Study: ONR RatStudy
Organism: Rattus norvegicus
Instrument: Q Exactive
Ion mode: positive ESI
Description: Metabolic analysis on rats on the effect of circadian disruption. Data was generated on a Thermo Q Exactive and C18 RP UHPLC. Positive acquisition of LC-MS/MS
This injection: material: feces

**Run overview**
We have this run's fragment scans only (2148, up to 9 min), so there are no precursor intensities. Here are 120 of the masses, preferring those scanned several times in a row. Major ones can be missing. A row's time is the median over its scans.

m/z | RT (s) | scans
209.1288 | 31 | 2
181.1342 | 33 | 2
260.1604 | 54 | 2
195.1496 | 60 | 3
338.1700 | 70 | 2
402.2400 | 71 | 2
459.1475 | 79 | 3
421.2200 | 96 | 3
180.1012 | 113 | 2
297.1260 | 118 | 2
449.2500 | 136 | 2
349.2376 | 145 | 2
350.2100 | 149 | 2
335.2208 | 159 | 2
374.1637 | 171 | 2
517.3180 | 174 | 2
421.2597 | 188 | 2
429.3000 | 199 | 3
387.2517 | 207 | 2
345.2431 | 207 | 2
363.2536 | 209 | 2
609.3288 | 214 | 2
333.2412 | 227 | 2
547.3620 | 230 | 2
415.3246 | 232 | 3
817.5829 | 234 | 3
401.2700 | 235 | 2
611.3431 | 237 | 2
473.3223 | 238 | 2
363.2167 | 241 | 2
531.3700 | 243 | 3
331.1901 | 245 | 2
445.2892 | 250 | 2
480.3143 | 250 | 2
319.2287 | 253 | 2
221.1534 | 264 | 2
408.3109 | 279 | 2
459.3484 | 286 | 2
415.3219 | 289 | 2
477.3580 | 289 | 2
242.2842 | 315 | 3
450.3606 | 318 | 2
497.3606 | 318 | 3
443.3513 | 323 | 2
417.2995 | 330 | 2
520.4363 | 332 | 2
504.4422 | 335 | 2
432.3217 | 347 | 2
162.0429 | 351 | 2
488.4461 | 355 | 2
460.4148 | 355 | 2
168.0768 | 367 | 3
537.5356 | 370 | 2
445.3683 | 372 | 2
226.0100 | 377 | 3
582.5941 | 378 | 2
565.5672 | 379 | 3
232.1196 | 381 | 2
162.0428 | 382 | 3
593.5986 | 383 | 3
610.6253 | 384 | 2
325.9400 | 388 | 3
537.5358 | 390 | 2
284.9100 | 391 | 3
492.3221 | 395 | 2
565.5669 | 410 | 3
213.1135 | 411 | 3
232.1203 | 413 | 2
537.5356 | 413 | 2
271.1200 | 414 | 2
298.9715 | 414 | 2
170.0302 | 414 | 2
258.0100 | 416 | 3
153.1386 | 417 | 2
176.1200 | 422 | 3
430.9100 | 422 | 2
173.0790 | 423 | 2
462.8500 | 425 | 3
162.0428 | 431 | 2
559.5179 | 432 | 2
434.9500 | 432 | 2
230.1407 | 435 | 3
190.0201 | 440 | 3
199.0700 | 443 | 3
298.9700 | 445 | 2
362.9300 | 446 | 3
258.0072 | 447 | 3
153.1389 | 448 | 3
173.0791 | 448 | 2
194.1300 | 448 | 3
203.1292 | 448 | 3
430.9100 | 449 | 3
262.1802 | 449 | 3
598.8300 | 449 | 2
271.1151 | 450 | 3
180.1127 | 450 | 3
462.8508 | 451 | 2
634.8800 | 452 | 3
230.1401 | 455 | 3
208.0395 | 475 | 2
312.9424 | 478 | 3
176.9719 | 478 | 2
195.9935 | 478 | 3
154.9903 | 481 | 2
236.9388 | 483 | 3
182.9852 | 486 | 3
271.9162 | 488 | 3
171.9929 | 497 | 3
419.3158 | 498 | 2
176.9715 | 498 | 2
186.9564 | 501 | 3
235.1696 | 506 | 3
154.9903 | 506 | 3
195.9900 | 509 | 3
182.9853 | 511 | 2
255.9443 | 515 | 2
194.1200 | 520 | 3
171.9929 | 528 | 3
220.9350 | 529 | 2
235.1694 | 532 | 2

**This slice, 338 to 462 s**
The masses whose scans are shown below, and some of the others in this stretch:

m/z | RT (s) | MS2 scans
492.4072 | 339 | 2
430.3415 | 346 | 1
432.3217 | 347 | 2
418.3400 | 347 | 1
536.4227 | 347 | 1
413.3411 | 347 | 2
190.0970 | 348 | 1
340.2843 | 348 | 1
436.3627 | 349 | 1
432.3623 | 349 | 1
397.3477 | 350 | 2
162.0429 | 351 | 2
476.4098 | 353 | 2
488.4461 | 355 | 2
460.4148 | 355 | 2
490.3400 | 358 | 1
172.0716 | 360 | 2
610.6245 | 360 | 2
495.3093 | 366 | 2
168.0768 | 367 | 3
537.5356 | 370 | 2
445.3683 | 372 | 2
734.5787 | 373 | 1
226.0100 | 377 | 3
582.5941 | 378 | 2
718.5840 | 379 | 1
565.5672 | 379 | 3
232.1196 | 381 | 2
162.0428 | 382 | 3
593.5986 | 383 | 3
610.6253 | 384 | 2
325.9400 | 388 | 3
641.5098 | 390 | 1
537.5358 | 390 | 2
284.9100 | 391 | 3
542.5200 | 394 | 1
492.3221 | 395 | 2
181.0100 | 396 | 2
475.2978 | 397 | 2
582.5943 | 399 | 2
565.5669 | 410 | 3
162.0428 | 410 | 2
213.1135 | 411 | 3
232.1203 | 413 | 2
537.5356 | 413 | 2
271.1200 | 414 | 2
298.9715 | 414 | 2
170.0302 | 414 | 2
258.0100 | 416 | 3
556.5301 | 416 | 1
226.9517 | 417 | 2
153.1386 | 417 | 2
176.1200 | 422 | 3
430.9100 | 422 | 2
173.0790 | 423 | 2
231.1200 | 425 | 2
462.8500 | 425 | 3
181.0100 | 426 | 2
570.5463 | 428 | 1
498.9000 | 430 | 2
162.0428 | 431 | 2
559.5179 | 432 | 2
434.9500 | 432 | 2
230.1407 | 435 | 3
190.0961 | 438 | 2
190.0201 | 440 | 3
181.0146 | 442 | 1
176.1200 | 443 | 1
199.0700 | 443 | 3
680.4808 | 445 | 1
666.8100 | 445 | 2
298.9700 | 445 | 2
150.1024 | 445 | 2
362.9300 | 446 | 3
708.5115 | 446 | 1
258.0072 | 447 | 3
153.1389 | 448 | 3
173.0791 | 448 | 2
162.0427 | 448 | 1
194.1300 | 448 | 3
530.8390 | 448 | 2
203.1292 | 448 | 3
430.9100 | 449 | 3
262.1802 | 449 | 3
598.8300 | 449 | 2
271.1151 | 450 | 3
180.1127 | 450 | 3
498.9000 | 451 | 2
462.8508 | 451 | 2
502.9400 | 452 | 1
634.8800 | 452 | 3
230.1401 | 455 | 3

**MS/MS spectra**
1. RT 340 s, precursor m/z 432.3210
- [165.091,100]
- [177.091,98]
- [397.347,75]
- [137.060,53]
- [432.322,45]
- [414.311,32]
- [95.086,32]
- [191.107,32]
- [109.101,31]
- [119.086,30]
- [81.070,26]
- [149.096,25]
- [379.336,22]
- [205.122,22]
Ion formula probably C27H43O4+. The selected precursor is its M+1 isotope peak. Estimated probability 0.54.

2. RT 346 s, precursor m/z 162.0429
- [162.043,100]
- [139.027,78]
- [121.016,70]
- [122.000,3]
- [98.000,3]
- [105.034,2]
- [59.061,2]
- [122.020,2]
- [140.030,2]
Likely calcium adduct ion: CaC2H10N4O2+. Estimated probability 0.67.

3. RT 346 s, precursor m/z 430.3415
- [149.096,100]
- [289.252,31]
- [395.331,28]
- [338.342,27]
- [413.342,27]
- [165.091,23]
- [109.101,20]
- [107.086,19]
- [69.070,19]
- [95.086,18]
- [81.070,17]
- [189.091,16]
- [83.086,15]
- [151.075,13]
Small ions: 109.101 C8H13+, 107.086 C8H11+, 95.086 C7H11+, 83.086 C6H11+, 81.070 C6H9+, 69.070 C5H9+. Formula candidates: C26H44N3O2+, score 0.08. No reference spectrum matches.

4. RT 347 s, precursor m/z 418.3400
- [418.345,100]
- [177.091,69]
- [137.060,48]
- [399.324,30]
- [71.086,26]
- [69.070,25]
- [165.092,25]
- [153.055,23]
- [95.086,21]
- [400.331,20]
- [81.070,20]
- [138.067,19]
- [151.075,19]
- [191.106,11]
The ion is C27H45O3+. The selected precursor is its M+1 isotope peak. Estimated probability 0.96.

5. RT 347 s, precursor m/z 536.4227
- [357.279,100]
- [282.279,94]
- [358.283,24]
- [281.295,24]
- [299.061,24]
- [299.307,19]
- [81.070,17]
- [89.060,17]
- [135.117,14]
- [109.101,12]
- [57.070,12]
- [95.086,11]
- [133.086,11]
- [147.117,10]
Small ions: 147.117 C11H15+, 135.117 C10H15+, 109.101 C8H13+, 95.086 C7H11+, 89.060 C4H9O2+, 81.070 C6H9+, 57.070 C4H9+. Often a marker: 89.060 (polyethylene glycol unit); isomers are possible. Formula: undetermined. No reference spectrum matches.

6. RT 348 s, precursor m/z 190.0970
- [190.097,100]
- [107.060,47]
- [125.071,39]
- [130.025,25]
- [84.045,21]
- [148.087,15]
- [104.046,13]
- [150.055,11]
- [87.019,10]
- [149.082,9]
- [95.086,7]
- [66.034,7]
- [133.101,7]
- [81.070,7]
Ion C10H12N3O+, likely [M+H]+ of C10H11N3O; structure open. Estimated probability 0.89.
Assigned peaks:
- 190.097 = precursor
- 148.087 = C8H10N3+ loss of C2H2O
- 125.071 = C6H9N2O+ loss of C4H3N
- 107.060 = C6H7N2+ loss of C4H5NO
- 95.086 = C7H11+ loss of C3HN3O
- 84.045 = C4H6NO+
- 81.070 = C6H9+
- 66.034 = C4H4N+
Possible structures for C10H11N3O [M+H]+ (probability):
- Cc1cc(C)n2c(=O)cc(C)nc2n1 (in silico): 0.22
- not listed: 0.78

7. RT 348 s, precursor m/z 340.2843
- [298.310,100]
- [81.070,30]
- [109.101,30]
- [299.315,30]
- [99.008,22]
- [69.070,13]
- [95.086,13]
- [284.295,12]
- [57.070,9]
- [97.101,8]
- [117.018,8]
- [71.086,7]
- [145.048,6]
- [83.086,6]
Ion formula probably C20H38NO3+.

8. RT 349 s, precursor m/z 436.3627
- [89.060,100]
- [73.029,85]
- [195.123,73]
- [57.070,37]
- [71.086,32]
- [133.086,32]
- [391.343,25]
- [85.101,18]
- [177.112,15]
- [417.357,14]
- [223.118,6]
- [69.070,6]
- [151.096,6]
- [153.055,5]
Ion C23H50NO6+, likely [M+NH4]+ of C23H46O6; structure open. Estimated probability 0.89. Likely class: Carboxylic acids and derivatives.
Assigned peaks:
- 391.343 = C22H47O5+ loss of CH3NO
- 223.118 = C9H19O6+
- 195.123 = C8H19O5+
- 153.055 = C8H9O3+
- 151.096 = C6H15O4+
- 85.101 = C6H13+
- 73.029 = C3H5O2+
- 71.086 = C5H11+
- 69.070 = C5H9+
- 57.070 = C4H9+
Possible structures for C23H46O6 [M+NH4]+ (probability):
- CCCCCCCCCCCCCCOCCOCCOCCOCCOC=O (in silico): 0.21
- not listed: 0.79

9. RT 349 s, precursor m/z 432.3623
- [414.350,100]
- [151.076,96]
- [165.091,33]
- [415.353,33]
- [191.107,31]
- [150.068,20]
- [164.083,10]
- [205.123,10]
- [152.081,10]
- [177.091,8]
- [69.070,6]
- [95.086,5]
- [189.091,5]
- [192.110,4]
Small ions: 95.086 C7H11+, 69.070 C5H9+. Formula candidates: C25H51ClNO2+, score 0.17. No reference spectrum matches.

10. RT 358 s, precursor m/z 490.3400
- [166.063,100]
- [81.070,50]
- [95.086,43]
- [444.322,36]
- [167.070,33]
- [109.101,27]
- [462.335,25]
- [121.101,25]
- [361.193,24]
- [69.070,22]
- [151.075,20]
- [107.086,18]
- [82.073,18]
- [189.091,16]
Small ions: 121.101 C9H13+, 109.101 C8H13+, 107.086 C8H11+, 95.086 C7H11+, 81.070 C6H9+, 69.070 C5H9+. Formula: undetermined. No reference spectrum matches.

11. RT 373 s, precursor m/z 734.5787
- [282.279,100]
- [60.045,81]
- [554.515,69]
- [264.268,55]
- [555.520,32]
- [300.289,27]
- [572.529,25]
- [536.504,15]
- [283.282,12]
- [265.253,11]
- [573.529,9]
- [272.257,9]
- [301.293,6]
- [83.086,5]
Ion C40H80NO10+, likely [M+H]+ of C40H79NO10; structure open. Estimated probability 0.98.
Assigned peaks:
- 572.529 = C34H70NO5+
- 554.515 = C34H68NO4+
- 536.504 = C34H66NO3+
- 300.289 = C18H38NO2+
- 282.279 = C18H36NO+
- 272.257 = C16H34NO2+
- 265.253 = C18H33O+
- 264.268 = C18H34N+
- 83.086 = C6H11+
- 60.045 = C2H6NO+

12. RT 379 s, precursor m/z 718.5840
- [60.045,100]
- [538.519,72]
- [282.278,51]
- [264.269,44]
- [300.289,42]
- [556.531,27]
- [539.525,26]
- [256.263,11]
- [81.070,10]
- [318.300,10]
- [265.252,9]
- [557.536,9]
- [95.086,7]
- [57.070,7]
Ion C40H80NO9+, likely [M+H]+ of C40H79NO9; structure open. Estimated probability 0.96.
Assigned peaks:
- 556.531 = C34H70NO4+
- 538.519 = C34H68NO3+
- 318.300 = C18H40NO3+
- 300.289 = C18H38NO2+
- 282.278 = C18H36NO+
- 265.252 = C18H33O+
- 264.269 = C18H34N+
- 256.263 = C16H34NO+
- 95.086 = C7H11+
- 81.070 = C6H9+
- 60.045 = C2H6NO+
- 57.070 = C4H9+

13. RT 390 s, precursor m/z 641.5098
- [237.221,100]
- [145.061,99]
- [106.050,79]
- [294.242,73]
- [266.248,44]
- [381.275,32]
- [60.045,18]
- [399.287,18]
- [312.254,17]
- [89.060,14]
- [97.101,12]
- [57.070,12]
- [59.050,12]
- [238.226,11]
Ion C36H69N2O7+, likely [M+H]+ of C36H68N2O7; structure open. Estimated probability 0.96.
Assigned peaks:
- 399.287 = C21H39N2O5+
- 381.275 = C21H37N2O4+
- 312.254 = C18H34NO3+
- 294.242 = C18H32NO2+
- 266.248 = C17H32NO+
- 237.221 = C16H29O+
- 145.061 = C5H9N2O3+
- 106.050 = C3H8NO3+
- 97.101 = C7H13+
- 60.045 = C2H6NO+
- 59.050 = C3H7O+
- 57.070 = C4H9+
Possible structures for C36H68N2O7 [M+H]+ (probability):
- CC(C)CCCCCCCCCCCC(=O)OC(CCCCCCCCCCC(C)C)CC(=O)NCC(=O)NC(CO)C(=O)O: 0.10
- Topostin D (D640), CCCCCCCCCCCCCC(CC(=O)NCC(=O)NC(CO)C(=O)O)OC(=O)CCCCCCCCCCCC(C)C: 0.08
- not listed: 0.82

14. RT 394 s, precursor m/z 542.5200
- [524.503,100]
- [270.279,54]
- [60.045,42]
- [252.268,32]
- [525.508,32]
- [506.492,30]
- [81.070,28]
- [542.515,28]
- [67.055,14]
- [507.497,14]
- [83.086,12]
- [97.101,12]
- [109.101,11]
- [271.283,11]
Small ions: 109.101 C8H13+, 97.101 C7H13+, 83.086 C6H11+, 81.070 C6H9+, 67.055 C5H7+, 60.045 C2H6NO+. Formula: undetermined. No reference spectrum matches.

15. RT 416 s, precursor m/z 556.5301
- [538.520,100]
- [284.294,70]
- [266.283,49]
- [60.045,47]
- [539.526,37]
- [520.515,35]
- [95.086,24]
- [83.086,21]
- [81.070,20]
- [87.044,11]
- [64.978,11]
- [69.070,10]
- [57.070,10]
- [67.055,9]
Ion C34H70NO4+, likely [M+H]+ of C34H69NO4; structure open. Estimated probability 0.97. Likely class: Sphingolipids.
Assigned peaks:
- 538.520 = C34H68NO3+ loss of H2O
- 284.294 = C18H38NO+
- 266.283 = C18H36N+
- 95.086 = C7H11+
- 87.044 = C4H7O2+
- 83.086 = C6H11+
- 81.070 = C6H9+
- 69.070 = C5H9+
- 67.055 = C5H7+
- 60.045 = C2H6NO+
- 57.070 = C4H9+

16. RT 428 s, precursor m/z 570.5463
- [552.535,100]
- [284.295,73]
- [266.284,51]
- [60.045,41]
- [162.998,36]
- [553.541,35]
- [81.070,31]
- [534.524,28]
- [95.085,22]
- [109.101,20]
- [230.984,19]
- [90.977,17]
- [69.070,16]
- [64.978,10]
Ion C35H72NO4+, likely [M+H]+ of C35H71NO4; structure open. Estimated probability 0.94. Likely class: Sphingolipids.
Assigned peaks:
- 552.535 = C35H70NO3+ loss of H2O
- 534.524 = C35H68NO2+ loss of 2 H2O
- 284.295 = C18H38NO+
- 266.284 = C18H36N+
- 109.101 = C8H13+
- 95.085 = C7H11+
- 81.070 = C6H9+
- 69.070 = C5H9+
- 60.045 = C2H6NO+

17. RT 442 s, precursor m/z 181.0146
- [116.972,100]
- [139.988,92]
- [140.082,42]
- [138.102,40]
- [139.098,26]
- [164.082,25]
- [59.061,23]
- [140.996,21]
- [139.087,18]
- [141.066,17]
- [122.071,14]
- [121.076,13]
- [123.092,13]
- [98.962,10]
Likely nickel adduct ion: NiC6H9N3+. Estimated probability 0.54.

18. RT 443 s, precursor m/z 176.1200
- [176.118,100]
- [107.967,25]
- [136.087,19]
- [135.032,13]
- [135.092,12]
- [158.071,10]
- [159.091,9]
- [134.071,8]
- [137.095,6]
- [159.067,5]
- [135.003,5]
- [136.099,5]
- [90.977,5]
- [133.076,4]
Ion formula probably C10H14N3+. Estimated probability 0.88.
Assigned peaks:
- 176.118 = precursor
- 159.091 = C10H11N2+ loss of NH3
- 137.095 = C7H11N3+•
- 136.099 = C8H12N2+•
- 136.087 = C7H10N3+ loss of C3H4
- 135.092 = C8H11N2+ loss of C2H3N
- 134.071 = C7H8N3+ loss of C3H6
- 133.076 = C8H9N2+ loss of C2H5N

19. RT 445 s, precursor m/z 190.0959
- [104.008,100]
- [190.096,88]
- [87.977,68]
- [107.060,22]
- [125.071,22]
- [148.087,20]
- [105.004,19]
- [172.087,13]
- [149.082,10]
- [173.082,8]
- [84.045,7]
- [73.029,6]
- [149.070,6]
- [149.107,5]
Small ions: 148.087 C8H10N3+, 107.060 C6H7N2+, 84.045 C4H6NO+. Formula: undetermined. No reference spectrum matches.

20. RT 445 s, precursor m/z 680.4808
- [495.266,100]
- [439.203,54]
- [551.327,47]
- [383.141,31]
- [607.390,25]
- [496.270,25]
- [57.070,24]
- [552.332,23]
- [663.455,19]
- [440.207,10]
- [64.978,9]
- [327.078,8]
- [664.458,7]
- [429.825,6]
Likely Tris(2,4-di-tert-butylphenyl)phosphate, CC(C)(C)c1ccc(OP(=O)(Oc2ccc(C(C)(C)C)cc2C(C)(C)C)Oc2ccc(C(C)(C)C)cc2C(C)(C)C)c(C(C)(C)C)c1 (C42H63O4P, [M+NH4]+). Estimated probability 0.85. Likely class: Organic phosphoric acids and derivatives.
Assigned peaks:
- 663.455 = C42H64O4P+ loss of NH3
- 607.390 = C38H56O4P+ loss of C4H11N
- 551.327 = C34H48O4P+
- 495.266 = C30H40O4P+
- 439.203 = C26H32O4P+
- 383.141 = C22H24O4P+
- 327.078 = C18H16O4P+
- 57.070 = C4H9+ (*C(C)(C)C)
Possible structures for C42H63O4P [M+NH4]+ (probability):
- Tris(2,4-di-tert-butylphenyl)phosphate, CC(C)(C)c1ccc(OP(=O)(Oc2ccc(C(C)(C)C)cc2C(C)(C)C)Oc2ccc(C(C)(C)C)cc2C(C)(C)C)c(C(C)(C)C)c1: 0.85
- not listed: 0.15

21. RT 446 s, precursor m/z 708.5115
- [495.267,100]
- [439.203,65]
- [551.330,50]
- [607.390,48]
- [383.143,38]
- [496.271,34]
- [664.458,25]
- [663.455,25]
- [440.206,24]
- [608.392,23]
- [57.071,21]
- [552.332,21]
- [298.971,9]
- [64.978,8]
Mass differences fit C2H7N to 663.455. Small ions: 57.071 C4H9+. Formula candidates: C37H76NO7P2+, score 0.13. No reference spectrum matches.

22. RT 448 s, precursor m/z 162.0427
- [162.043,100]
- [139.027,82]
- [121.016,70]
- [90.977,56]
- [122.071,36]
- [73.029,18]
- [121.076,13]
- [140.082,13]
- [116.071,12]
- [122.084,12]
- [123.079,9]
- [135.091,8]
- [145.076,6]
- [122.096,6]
Formula: undetermined. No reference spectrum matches.

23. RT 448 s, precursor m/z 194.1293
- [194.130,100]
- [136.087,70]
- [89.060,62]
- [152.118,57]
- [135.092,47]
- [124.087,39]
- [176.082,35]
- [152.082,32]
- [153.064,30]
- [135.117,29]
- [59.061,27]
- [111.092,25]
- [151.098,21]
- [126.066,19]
Ion formula probably C10H16N3O+. This ion alone may not settle the call. Estimated probability 0.75.
Assigned peaks:
- 194.130 = precursor
- 152.118 = C8H14N3+ loss of C2H2O
- 152.082 = C7H10N3O+ loss of C3H6
- 136.087 = C7H10N3+ loss of C3H6O
- 135.092 = C8H11N2+ loss of C2H5NO
- 126.066 = C5H8N3O+ loss of C5H8
- 124.087 = C6H10N3+ loss of C4H6O
- 111.092 = C6H11N2+ loss of C4H5NO
- 59.061 = C2H7N2+

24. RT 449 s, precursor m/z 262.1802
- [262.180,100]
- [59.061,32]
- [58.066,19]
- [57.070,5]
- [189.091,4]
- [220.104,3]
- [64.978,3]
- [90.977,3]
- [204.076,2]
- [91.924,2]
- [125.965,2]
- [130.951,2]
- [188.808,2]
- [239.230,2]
The ion is C16H24NO2+. This scan alone may not settle the call.

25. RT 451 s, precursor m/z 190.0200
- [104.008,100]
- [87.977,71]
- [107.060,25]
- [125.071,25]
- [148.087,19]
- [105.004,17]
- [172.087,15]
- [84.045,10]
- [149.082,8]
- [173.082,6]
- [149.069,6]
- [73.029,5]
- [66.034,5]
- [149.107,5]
Formula: undetermined. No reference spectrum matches.

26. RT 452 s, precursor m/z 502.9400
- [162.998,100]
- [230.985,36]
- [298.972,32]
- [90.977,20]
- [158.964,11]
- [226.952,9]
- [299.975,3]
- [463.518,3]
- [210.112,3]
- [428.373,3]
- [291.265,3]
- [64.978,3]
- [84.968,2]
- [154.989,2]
Likely inorganic or metal-containing ion. Estimated probability 0.80.

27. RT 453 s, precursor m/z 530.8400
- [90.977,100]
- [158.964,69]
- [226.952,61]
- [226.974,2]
Likely salt cluster ion: C5H9O12Cl2Na7K+. Estimated probability 0.85.

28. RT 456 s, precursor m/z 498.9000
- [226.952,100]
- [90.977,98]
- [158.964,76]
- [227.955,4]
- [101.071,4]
Likely salt cluster ion. Estimated probability 0.96.

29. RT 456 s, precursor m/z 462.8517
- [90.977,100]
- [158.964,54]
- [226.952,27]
Likely salt cluster ion: C4H8O10Cl2Na6K+. Estimated probability 0.87.

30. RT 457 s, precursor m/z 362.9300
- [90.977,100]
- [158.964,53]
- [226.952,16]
Likely salt cluster ion. Estimated probability 0.97.

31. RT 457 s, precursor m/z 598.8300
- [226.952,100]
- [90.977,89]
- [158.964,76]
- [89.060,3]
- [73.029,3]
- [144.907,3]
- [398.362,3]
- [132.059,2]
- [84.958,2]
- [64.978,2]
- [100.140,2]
Likely inorganic or metal-containing ion. Estimated probability 0.80.

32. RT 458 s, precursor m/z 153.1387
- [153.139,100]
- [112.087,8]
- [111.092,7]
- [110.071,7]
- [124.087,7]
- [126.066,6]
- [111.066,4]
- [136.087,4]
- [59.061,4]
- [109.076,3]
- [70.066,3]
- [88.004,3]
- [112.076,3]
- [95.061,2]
The ion is C9H17N2+. This scan alone may not settle the call.

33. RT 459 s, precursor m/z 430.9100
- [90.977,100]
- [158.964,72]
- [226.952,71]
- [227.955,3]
Likely salt cluster ion. Estimated probability 0.80.

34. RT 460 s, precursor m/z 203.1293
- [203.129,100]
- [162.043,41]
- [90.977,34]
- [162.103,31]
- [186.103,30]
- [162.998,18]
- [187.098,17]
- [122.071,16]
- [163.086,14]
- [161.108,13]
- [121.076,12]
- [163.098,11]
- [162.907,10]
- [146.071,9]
Ion formula probably C11H15N4+. This scan alone may not settle the call. Estimated probability 0.71.
Assigned peaks:
- 203.129 = precursor
- 187.098 = C10H11N4+ loss of CH4
- 186.103 = C11H12N3+ loss of NH3
- 163.098 = C8H11N4+ loss of C3H4
- 162.103 = C9H12N3+ loss of C2H3N
- 161.108 = C10H13N2+ loss of CH2N2
- 146.071 = C8H8N3+ loss of C3H7N
- 122.071 = C6H8N3+ loss of C5H7N
- 121.076 = C7H9N2+ loss of C4H6N2

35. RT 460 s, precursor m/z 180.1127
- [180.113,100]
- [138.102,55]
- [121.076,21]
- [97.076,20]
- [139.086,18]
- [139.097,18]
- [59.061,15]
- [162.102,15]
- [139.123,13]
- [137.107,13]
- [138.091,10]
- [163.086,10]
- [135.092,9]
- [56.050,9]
The ion is C9H14N3O+. Estimated probability 0.99.
Assigned peaks:
- 180.113 = precursor
- 163.086 = C9H11N2O+ loss of NH3
- 162.102 = C9H12N3+ loss of H2O
- 139.086 = C7H11N2O+ loss of C2H3N
- 138.102 = C7H12N3+ loss of C2H2O
- 138.091 = C8H12NO+ loss of CH2N2
- 137.107 = C8H13N2+ loss of HNCO
- 135.092 = C8H11N2+ loss of CH3NO
- 121.076 = C7H9N2+ loss of C2H5NO
- 97.076 = C5H9N2+ loss of C4H5NO
- 59.061 = C2H7N2+
- 56.050 = C3H6N+

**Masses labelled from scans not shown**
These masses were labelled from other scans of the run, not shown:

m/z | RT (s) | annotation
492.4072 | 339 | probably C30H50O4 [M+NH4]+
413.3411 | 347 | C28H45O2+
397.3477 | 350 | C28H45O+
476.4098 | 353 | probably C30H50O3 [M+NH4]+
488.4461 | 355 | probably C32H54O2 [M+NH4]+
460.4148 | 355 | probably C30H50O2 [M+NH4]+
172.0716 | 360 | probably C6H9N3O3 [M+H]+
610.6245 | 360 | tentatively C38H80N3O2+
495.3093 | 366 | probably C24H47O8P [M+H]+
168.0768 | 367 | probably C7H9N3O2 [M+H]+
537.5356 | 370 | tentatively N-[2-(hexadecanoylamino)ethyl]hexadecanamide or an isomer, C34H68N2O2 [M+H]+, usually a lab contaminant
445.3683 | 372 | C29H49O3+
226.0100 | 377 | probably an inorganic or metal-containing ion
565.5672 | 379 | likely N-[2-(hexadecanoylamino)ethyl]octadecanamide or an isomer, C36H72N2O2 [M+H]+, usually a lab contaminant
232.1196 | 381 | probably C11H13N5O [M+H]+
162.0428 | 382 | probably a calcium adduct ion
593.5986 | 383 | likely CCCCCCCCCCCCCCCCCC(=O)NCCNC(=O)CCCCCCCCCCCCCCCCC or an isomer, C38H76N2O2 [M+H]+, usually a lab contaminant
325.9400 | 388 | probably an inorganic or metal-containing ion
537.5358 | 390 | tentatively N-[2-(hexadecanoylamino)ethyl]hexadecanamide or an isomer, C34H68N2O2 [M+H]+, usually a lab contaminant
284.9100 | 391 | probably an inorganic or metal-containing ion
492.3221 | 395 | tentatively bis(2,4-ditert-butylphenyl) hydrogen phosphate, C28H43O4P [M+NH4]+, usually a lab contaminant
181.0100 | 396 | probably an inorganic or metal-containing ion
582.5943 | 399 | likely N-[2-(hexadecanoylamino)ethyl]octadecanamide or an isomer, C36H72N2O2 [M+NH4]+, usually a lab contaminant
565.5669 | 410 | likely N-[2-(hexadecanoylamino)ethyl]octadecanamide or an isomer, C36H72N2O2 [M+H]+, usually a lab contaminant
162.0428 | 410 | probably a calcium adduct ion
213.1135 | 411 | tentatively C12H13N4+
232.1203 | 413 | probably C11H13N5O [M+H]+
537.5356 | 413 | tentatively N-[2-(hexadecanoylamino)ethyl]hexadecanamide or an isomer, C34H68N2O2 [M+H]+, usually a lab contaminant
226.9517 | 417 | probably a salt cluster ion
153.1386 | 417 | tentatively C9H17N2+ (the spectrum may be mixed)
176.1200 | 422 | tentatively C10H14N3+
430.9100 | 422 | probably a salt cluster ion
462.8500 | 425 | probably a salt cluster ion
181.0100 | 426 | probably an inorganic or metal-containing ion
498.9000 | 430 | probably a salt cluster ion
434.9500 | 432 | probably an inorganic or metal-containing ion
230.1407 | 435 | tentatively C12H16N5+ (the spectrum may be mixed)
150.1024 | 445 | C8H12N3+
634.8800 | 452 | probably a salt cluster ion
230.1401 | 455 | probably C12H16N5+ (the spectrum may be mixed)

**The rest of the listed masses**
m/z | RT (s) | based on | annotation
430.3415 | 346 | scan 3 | unassigned
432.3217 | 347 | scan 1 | perhaps an isotope peak of C27H43O4+
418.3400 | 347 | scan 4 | perhaps an isotope peak of C27H45O3+
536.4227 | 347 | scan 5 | unassigned
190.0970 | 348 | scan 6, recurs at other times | probably C10H11N3O [M+H]+ (perhaps background, or a peak's tail)
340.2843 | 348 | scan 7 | tentatively C20H38NO3+
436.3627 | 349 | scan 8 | probably C23H46O6 [M+NH4]+
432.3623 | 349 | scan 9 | unassigned
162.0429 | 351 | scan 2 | probably a calcium adduct ion
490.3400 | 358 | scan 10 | unassigned
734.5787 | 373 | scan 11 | probably C40H79NO10 [M+H]+
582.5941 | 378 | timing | probably [M+NH4]+ of the molecule that gives 565.5672 (likely N-[2-(hexadecanoylamino)ethyl]octadecanamide or an isomer), usually a lab contaminant
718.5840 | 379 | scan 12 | probably C40H79NO9 [M+H]+
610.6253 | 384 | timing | probably [M+NH4]+ of the molecule that gives 593.5986 (C38H76N2O2), usually a lab contaminant
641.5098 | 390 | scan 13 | probably C36H68N2O7 [M+H]+
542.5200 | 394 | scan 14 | unassigned
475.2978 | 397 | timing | probably [M+H]+ of the molecule that gives 492.3221 (C28H43O4P), usually a lab contaminant
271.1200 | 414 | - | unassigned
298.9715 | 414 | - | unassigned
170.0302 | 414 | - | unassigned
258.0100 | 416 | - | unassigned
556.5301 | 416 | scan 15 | probably C34H69NO4 [M+H]+
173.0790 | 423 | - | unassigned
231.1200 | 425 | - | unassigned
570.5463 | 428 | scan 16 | probably C35H71NO4 [M+H]+
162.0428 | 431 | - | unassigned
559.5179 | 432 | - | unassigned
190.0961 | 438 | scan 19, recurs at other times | unassigned (perhaps background, or a peak's tail)
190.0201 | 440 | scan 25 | unassigned
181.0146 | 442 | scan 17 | probably a nickel adduct ion
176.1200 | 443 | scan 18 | tentatively C10H14N3+
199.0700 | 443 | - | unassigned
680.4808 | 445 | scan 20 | likely Tris(2,4-di-tert-butylphenyl)phosphate, C42H63O4P [M+NH4]+, usually a lab contaminant
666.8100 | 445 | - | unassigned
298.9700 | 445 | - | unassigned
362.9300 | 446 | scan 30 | probably a salt cluster ion
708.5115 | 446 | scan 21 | unassigned
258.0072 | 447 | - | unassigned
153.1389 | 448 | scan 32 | probably C9H17N2+
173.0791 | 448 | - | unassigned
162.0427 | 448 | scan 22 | unassigned
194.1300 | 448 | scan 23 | tentatively C10H16N3O+
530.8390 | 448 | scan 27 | probably a salt cluster ion
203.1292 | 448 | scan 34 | tentatively C11H15N4+
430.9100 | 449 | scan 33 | probably a salt cluster ion
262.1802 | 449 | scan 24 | probably C16H24NO2+
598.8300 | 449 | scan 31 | probably an inorganic or metal-containing ion
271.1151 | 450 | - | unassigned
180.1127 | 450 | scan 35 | C9H14N3O+
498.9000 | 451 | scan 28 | probably a salt cluster ion
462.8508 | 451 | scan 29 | probably a salt cluster ion
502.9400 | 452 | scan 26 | probably an inorganic or metal-containing ion

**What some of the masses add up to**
- At 379 s, 2 masses probably come from one molecule, likely N-[2-(hexadecanoylamino)ethyl]octadecanamide or an isomer (C36H72N2O2), usually a lab contaminant: 565.5672 [M+H]+ and 582.5941 [M+NH4]+.
- At 383 s, 2 masses probably come from one molecule, likely CCCCCCCCCCCCCCCCCC(=O)NCCNC(=O)CCCCCCCCCCCCCCCCC or an isomer (C38H76N2O2), usually a lab contaminant: 593.5986 [M+H]+ and 610.6253 [M+NH4]+.
- At 395 s, 2 masses probably come from one molecule, tentatively bis(2,4-ditert-butylphenyl) hydrogen phosphate (C28H43O4P), usually a lab contaminant: 492.3221 [M+NH4]+ and 475.2978 [M+H]+.